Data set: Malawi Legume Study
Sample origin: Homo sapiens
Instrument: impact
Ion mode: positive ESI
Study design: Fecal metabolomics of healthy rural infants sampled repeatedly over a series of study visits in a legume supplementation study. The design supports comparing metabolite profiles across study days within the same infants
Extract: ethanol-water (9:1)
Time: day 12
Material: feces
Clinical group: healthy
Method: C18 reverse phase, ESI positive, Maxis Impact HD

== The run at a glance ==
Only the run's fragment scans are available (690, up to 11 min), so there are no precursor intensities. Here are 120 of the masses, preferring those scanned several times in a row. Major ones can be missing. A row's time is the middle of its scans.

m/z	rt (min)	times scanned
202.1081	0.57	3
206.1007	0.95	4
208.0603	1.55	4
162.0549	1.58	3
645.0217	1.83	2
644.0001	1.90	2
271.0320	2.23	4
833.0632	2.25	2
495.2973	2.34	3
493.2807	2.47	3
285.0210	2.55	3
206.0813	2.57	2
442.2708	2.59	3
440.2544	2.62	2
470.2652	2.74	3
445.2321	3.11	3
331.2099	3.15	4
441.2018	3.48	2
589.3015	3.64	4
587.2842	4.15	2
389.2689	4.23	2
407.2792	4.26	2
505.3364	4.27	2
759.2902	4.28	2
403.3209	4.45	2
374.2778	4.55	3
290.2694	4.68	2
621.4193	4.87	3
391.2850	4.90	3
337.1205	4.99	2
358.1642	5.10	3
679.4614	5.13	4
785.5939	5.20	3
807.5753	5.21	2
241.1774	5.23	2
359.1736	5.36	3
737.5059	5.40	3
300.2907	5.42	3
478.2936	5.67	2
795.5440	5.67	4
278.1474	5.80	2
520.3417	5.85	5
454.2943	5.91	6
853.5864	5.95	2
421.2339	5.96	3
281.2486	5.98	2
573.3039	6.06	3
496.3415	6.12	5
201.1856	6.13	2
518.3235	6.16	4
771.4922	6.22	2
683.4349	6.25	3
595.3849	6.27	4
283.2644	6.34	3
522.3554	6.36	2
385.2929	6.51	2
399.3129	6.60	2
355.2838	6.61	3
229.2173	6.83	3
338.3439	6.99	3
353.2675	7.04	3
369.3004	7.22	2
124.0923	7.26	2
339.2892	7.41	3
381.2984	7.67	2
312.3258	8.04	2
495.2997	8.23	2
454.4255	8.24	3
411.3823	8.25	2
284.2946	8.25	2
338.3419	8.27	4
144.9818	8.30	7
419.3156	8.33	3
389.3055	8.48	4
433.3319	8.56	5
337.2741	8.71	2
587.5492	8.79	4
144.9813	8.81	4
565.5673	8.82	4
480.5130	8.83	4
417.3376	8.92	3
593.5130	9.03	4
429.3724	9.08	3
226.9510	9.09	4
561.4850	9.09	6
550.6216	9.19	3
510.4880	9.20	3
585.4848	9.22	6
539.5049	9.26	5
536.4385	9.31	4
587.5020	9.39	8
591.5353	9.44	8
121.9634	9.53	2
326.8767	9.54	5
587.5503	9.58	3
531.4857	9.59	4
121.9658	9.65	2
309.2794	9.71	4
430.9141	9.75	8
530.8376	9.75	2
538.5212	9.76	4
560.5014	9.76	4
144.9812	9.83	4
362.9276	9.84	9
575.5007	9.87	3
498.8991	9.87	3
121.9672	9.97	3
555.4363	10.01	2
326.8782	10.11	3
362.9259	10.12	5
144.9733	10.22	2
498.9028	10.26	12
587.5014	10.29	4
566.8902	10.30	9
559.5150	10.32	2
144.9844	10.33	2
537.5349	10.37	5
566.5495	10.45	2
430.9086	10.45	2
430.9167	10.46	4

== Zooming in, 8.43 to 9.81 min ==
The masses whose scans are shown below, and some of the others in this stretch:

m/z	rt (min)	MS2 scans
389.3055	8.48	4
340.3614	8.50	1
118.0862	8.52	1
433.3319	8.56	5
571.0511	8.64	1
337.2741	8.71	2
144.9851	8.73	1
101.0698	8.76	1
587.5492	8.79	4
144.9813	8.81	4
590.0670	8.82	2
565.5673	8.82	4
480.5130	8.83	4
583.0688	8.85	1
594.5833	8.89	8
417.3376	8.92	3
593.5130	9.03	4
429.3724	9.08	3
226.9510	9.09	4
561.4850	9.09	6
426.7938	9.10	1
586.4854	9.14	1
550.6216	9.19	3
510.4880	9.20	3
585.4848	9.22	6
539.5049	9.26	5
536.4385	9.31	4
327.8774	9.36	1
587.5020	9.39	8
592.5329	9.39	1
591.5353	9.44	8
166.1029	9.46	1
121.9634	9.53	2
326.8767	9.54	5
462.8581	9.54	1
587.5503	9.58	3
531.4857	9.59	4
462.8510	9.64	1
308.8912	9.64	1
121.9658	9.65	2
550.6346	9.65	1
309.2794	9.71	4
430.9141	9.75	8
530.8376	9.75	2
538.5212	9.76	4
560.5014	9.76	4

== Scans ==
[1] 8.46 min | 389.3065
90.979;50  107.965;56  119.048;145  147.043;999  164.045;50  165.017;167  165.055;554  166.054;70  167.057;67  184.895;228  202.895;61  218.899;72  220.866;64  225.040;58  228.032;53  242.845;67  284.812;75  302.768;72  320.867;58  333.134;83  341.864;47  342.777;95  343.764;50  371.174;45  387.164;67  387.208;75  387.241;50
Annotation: Best ion formula, uncertain: C25H41O3+.
Ranked candidates for C25H40O3 [M+H]+: 3-(4-hexadecoxyphenyl)prop-2-enoic acid, CCCCCCCCCCCCCCCCOc1ccc(C=CC(=O)O)cc1 (0.22); Hexadecyl 3-(4-hydroxyphenyl)prop-2-enoate, CCCCCCCCCCCCCCCCOC(=O)C=Cc1ccc(O)cc1 (0.12); butyl 3-(4-dodecoxyphenyl)prop-2-enoate, CCCCCCCCCCCCOc1ccc(C=CC(=O)OCCCC)cc1 (0.06); ethyl (E)-3-(4-tetradecoxyphenyl)prop-2-enoate, CCCCCCCCCCCCCCOc1ccc(C=CC(=O)OCC)cc1 (0.04); not listed (0.56)
Fragment ions: 165.055 C9H9O3+; 147.043 C9H7O2+; 119.048 C8H7O+

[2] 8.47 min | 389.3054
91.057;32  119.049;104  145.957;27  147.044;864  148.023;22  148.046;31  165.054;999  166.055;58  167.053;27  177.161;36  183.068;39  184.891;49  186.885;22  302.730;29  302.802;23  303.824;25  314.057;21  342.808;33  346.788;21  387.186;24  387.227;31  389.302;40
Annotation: Best ion formula, uncertain: C25H41O3+. A better scan would help confirm this.
Ranked candidates for C25H40O3 [M+H]+: 3-(2-hexadecoxyphenyl)prop-2-enoic acid, CCCCCCCCCCCCCCCCOc1ccccc1C=CC(=O)O (0.13); Hexadecyl 3-(4-hydroxyphenyl)prop-2-enoate, CCCCCCCCCCCCCCCCOC(=O)C=Cc1ccc(O)cc1 (0.12); 3-(4-hexadecoxyphenyl)prop-2-enoic acid, CCCCCCCCCCCCCCCCOc1ccc(C=CC(=O)O)cc1 (0.08); not listed (0.67)
Fragment ions: 389.302 C25H41O3+ (precursor); 165.054 C9H9O3+; 147.044 C9H7O2+; 119.049 C8H7O+

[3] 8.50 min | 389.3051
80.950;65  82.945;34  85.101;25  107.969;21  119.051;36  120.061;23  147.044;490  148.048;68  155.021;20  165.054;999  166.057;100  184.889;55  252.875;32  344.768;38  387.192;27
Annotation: Likely formula C25H40O3 ([M+H]+, ion C25H41O3+). A better scan would help confirm this.
Ranked candidates for C25H40O3 [M+H]+: Hexadecyl 3-(4-hydroxyphenyl)prop-2-enoate, CCCCCCCCCCCCCCCCOC(=O)C=Cc1ccc(O)cc1 (0.20); 3-(4-hexadecoxyphenyl)prop-2-enoic acid, CCCCCCCCCCCCCCCCOc1ccc(C=CC(=O)O)cc1 (0.08); 3-(2-hexadecoxyphenyl)prop-2-enoic acid, CCCCCCCCCCCCCCCCOc1ccccc1C=CC(=O)O (0.04); not listed (0.68)
Fragment ions: 165.054 C9H9O3+; 147.044 C9H7O2+

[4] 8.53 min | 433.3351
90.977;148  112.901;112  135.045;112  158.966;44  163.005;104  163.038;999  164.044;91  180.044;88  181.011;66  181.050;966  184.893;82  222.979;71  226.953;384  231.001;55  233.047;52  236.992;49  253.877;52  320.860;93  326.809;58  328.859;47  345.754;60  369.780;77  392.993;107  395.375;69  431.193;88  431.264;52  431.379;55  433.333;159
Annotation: Likely formula C27H44O4 ([M+H]+, ion C27H45O4+). A better scan would help confirm this.
Ranked candidates for C27H44O4 [M+H]+: octadecyl (E)-3-(3,4-dihydroxyphenyl)prop-2-enoate, CCCCCCCCCCCCCCCCCCOC(=O)C=Cc1ccc(O)c(O)c1 (0.18); 6-methylheptadecyl 3-(3,4-dihydroxyphenyl)prop-2-enoate, CCCCCCCCCCCC(C)CCCCCOC(=O)C=Cc1ccc(O)c(O)c1 (0.04); not listed (0.78)
Fragment ions: 433.333 C27H45O4+ (precursor); 181.050 C9H9O4+; 163.038 C9H7O3+; 135.045 C8H7O2+

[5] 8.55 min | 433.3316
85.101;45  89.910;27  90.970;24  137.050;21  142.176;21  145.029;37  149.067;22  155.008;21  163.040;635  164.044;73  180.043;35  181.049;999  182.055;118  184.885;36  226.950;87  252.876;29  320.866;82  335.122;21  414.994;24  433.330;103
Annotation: Best ion formula, uncertain: C27H45O4+. A better scan would help confirm this.
Fragment ions: 433.330 C27H45O4+ (precursor); 181.049 C9H9O4+; 163.040 C9H7O3+; 85.101 C6H13+

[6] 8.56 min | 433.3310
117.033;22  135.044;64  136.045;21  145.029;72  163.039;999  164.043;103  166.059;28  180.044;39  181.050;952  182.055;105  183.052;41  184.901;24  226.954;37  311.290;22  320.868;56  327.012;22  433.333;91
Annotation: Likely formula C27H44O4 ([M+H]+, ion C27H45O4+). Likely class: Cinnamic acids and derivatives.
Ranked candidates for C27H44O4 [M+H]+: octadecyl (E)-3-(3,4-dihydroxyphenyl)prop-2-enoate, CCCCCCCCCCCCCCCCCCOC(=O)C=Cc1ccc(O)c(O)c1 (0.48); not listed (0.52)
Fragment ions: 433.333 C27H45O4+ (precursor); 181.050 C9H9O4+; 163.039 C9H7O3+; 145.029 C9H5O2+; 135.044 C8H7O2+

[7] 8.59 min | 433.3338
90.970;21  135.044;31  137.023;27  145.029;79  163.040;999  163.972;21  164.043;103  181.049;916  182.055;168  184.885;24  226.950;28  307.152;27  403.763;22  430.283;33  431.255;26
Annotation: Likely formula C27H44O4 ([M+H]+, ion C27H45O4+). Likely class: Cinnamic acids and derivatives.
Ranked candidates for C27H44O4 [M+H]+: octadecyl (E)-3-(3,4-dihydroxyphenyl)prop-2-enoate, CCCCCCCCCCCCCCCCCCOC(=O)C=Cc1ccc(O)c(O)c1 (0.48); not listed (0.52)
Fragment ions: 181.049 C9H9O4+; 163.040 C9H7O3+; 145.029 C9H5O2+

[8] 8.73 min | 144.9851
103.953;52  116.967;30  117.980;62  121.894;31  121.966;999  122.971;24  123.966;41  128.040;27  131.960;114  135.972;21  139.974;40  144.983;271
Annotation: Best ion formula, uncertain: C5H2N2NaS+. Much of the strong signal is not assigned to this ion.

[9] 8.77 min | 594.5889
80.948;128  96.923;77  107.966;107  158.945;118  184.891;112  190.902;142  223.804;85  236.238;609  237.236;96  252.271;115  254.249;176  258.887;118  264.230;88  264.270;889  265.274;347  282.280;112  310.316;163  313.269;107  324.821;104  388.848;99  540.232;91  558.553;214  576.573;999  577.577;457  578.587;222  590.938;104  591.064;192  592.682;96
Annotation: No confident formula. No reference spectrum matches.

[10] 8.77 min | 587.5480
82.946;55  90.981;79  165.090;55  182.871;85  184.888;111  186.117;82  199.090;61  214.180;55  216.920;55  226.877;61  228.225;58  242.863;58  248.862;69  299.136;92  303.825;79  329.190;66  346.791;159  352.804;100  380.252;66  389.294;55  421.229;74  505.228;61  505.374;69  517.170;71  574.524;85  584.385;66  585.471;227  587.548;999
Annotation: Best ion formula, uncertain: C36H72N2NaO2+. Another ion of the same compound would help confirm this.

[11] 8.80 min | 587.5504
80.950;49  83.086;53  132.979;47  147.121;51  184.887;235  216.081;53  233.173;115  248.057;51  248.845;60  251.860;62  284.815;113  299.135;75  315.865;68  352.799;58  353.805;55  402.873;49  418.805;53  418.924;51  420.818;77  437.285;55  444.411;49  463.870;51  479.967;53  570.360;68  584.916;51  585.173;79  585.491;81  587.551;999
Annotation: Best ion formula, uncertain: C36H72N2NaO2+. Another ion of the same compound would help confirm this.

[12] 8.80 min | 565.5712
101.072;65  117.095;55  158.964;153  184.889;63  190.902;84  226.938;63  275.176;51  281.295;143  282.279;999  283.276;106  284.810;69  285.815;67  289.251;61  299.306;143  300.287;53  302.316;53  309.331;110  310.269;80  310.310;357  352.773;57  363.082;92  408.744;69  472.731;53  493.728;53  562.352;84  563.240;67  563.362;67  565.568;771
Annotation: Best ion formula, uncertain: C36H73N2O2+. A better scan would help confirm this.
Ranked candidates for C36H72N2O2 [M+H]+: N-[2-(hexadecanoylamino)ethyl]octadecanamide, CCCCCCCCCCCCCCCCCC(=O)NCCNC(=O)CCCCCCCCCCCCCCC (0.16); N-[4-(hexadecanoylamino)butyl]hexadecanamide, CCCCCCCCCCCCCCCC(=O)NCCCCNC(=O)CCCCCCCCCCCCCCC (0.14); not listed (0.70)
Fragment ions: 565.568 C36H73N2O2+ (precursor); 310.310 C20H40NO+; 299.306 C18H39N2O+; 289.251 C20H33O+; 283.276 C17H35N2O+; 282.279 C18H36NO+; 281.295 C18H37N2+; 101.072 C4H9N2O+

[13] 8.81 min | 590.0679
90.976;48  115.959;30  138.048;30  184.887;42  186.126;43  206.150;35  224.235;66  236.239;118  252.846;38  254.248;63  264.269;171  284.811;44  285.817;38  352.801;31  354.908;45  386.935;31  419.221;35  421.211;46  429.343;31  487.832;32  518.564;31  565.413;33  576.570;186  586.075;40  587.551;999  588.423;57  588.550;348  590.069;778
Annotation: Reads as inorganic or metal-containing ion. A better scan would help confirm this.

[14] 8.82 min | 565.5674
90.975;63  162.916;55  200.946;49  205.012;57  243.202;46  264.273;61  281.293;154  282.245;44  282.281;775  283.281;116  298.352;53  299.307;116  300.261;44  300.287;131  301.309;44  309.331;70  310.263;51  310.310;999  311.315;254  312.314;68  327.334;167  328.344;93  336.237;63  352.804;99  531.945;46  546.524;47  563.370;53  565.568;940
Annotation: [M+H]+ of C36H72N2O2; probably N-[2-(hexadecanoylamino)ethyl]octadecanamide, CCCCCCCCCCCCCCCCCC(=O)NCCNC(=O)CCCCCCCCCCCCCCC or a near isomer. Likely class: Fatty Acyls. A better scan would help confirm this.
Fragment ions: 565.568 C36H73N2O2+ (precursor); 310.310 C20H40NO+; 301.309 C19H41O2+; 299.307 C18H39N2O+; 282.281 C18H36NO+; 282.245 C17H32NO2+; 281.293 C18H37N2+

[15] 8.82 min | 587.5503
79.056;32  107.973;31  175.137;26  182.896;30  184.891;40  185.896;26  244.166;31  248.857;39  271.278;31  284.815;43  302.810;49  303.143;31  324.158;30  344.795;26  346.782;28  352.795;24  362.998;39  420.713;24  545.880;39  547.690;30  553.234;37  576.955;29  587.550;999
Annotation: Comes out with scan 14, and together they fit one molecule, C36H72N2O2, as [M+H]+ there and [M+Na]+ here. The ion is then C36H72N2NaO2+.

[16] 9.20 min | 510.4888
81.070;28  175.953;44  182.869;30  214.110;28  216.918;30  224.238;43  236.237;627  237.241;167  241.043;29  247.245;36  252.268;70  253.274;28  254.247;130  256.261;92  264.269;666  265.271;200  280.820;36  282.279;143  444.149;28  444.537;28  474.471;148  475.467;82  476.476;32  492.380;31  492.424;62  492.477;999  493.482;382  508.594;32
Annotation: Cer 32:1;O2, C32H63NO3, [M+H]+; ceramide by its class-specific fragments.
Fragment ions: 492.477 C32H62NO2+; 282.279 C18H36NO+; 264.269 C18H34N+; 254.247 C16H32NO+; 252.268 C17H34N+; 236.237 C16H30N+; 224.238 C15H30N+

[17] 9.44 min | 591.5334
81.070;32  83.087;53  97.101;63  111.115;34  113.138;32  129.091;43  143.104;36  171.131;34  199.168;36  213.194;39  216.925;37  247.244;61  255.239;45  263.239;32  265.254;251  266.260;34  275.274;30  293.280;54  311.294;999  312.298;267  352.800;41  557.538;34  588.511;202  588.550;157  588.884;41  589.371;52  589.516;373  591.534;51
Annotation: Composition C38H71O4+; not identified further. Likely class: Fatty Acyls.
Fragment ions: 591.534 C38H71O4+ (precursor); 311.294 C20H39O2+; 265.254 C18H33O+; 247.244 C18H31+; 129.091 C7H13O2+; 97.101 C7H13+; 83.087 C6H11+

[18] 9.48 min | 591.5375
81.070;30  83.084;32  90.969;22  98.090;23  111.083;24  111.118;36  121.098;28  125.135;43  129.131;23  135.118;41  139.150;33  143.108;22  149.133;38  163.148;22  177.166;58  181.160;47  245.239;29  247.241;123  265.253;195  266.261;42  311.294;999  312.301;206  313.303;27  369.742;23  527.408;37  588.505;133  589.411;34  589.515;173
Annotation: Composition C38H71O4+; not identified further. Likely class: Fatty Acyls.
Fragment ions: 311.294 C20H39O2+; 265.253 C18H33O+; 247.241 C18H31+; 181.160 C12H21O+; 135.118 C10H15+

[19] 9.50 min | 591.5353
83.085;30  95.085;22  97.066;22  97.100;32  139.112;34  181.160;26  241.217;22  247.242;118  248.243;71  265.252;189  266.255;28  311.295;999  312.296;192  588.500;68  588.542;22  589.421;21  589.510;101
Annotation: Composition C38H71O4+; not identified further.
Fragment ions: 311.295 C20H39O2+; 265.252 C18H33O+; 247.242 C18H31+

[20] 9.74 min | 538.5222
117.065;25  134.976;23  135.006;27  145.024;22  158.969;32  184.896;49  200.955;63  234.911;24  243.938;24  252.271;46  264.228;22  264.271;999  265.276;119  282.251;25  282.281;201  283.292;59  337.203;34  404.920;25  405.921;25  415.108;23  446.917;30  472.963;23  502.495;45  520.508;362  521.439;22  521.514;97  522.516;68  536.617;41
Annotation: The fragments point to ceramide: Cer 18:1;O2/16:0, C34H67NO3, [M+H]+.
Fragment ions: 520.508 C34H66NO2+; 502.495 C34H64NO+; 282.281 C18H36NO+; 264.271 C18H34N+

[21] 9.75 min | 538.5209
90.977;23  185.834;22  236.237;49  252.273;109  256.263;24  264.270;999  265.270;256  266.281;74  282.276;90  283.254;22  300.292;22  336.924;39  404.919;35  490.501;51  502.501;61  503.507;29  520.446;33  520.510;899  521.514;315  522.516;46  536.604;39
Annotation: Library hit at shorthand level: Cer 18:1;O2/16:0 | C34H67NO3 | [M+H]+. Double-bond positions are not determined. Belongs to ceramide.
Fragment ions: 520.510 C34H66NO2+; 502.501 C34H64NO+; 490.501 C33H64NO+; 264.270 C18H34N+; 256.263 C16H34NO+

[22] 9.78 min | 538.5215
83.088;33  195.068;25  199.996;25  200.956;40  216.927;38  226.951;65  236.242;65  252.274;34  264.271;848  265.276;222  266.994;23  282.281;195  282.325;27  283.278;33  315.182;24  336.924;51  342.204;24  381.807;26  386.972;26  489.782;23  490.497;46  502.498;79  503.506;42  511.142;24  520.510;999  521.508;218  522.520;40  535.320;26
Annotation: The fragments point to ceramide: Cer 18:1;O2/16:0, C34H67NO3, [M+H]+.
Fragment ions: 520.510 C34H66NO2+; 502.498 C34H64NO+; 490.497 C33H64NO+; 282.281 C18H36NO+; 264.271 C18H34N+

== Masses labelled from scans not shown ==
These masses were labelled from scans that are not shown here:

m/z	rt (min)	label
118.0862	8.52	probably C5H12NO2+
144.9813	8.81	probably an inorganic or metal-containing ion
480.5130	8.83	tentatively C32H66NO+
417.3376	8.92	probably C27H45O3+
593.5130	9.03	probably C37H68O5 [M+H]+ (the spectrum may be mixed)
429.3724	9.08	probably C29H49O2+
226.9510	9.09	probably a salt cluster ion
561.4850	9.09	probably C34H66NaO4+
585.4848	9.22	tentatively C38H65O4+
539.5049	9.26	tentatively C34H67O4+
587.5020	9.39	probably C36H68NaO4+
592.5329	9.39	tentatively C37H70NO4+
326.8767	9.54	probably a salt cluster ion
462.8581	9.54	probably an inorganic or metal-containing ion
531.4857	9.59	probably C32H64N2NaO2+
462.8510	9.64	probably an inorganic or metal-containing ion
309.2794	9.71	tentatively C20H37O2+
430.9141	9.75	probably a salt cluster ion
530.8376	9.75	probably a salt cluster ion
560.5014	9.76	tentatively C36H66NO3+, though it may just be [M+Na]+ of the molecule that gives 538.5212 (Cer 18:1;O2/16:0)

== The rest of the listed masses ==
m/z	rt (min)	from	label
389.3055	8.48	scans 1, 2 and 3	probably C25H40O3 [M+H]+
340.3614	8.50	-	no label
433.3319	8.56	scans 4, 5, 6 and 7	probably C27H44O4 [M+H]+
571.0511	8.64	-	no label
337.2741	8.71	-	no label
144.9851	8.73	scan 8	tentatively C5H2N2NaS+ (the spectrum may be mixed)
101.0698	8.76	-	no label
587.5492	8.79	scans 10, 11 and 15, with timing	probably [M+Na]+ of the molecule that gives 565.5673 (likely N-[2-(hexadecanoylamino)ethyl]octadecanamide or an isomer), usually a lab contaminant
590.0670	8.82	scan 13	probably an inorganic or metal-containing ion
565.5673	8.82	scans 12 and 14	likely N-[2-(hexadecanoylamino)ethyl]octadecanamide or an isomer, C36H72N2O2 [M+H]+, usually a lab contaminant
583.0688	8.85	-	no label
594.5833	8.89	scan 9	no label
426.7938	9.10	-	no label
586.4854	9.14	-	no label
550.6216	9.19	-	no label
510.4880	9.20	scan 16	Cer 32:1;O2, C32H63NO3 [M+H]+
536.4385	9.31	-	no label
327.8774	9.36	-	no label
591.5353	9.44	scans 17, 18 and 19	C38H71O4+
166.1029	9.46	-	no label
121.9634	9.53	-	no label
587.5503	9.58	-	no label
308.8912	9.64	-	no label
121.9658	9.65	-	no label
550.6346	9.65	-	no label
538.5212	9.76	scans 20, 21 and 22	Cer 18:1;O2/16:0, C34H67NO3 [M+H]+

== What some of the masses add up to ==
- At 8.82 min, 2 masses probably come from one molecule, likely N-[2-(hexadecanoylamino)ethyl]octadecanamide or an isomer (C36H72N2O2), usually a lab contaminant: 565.5673 [M+H]+ and 587.5492 [M+Na]+.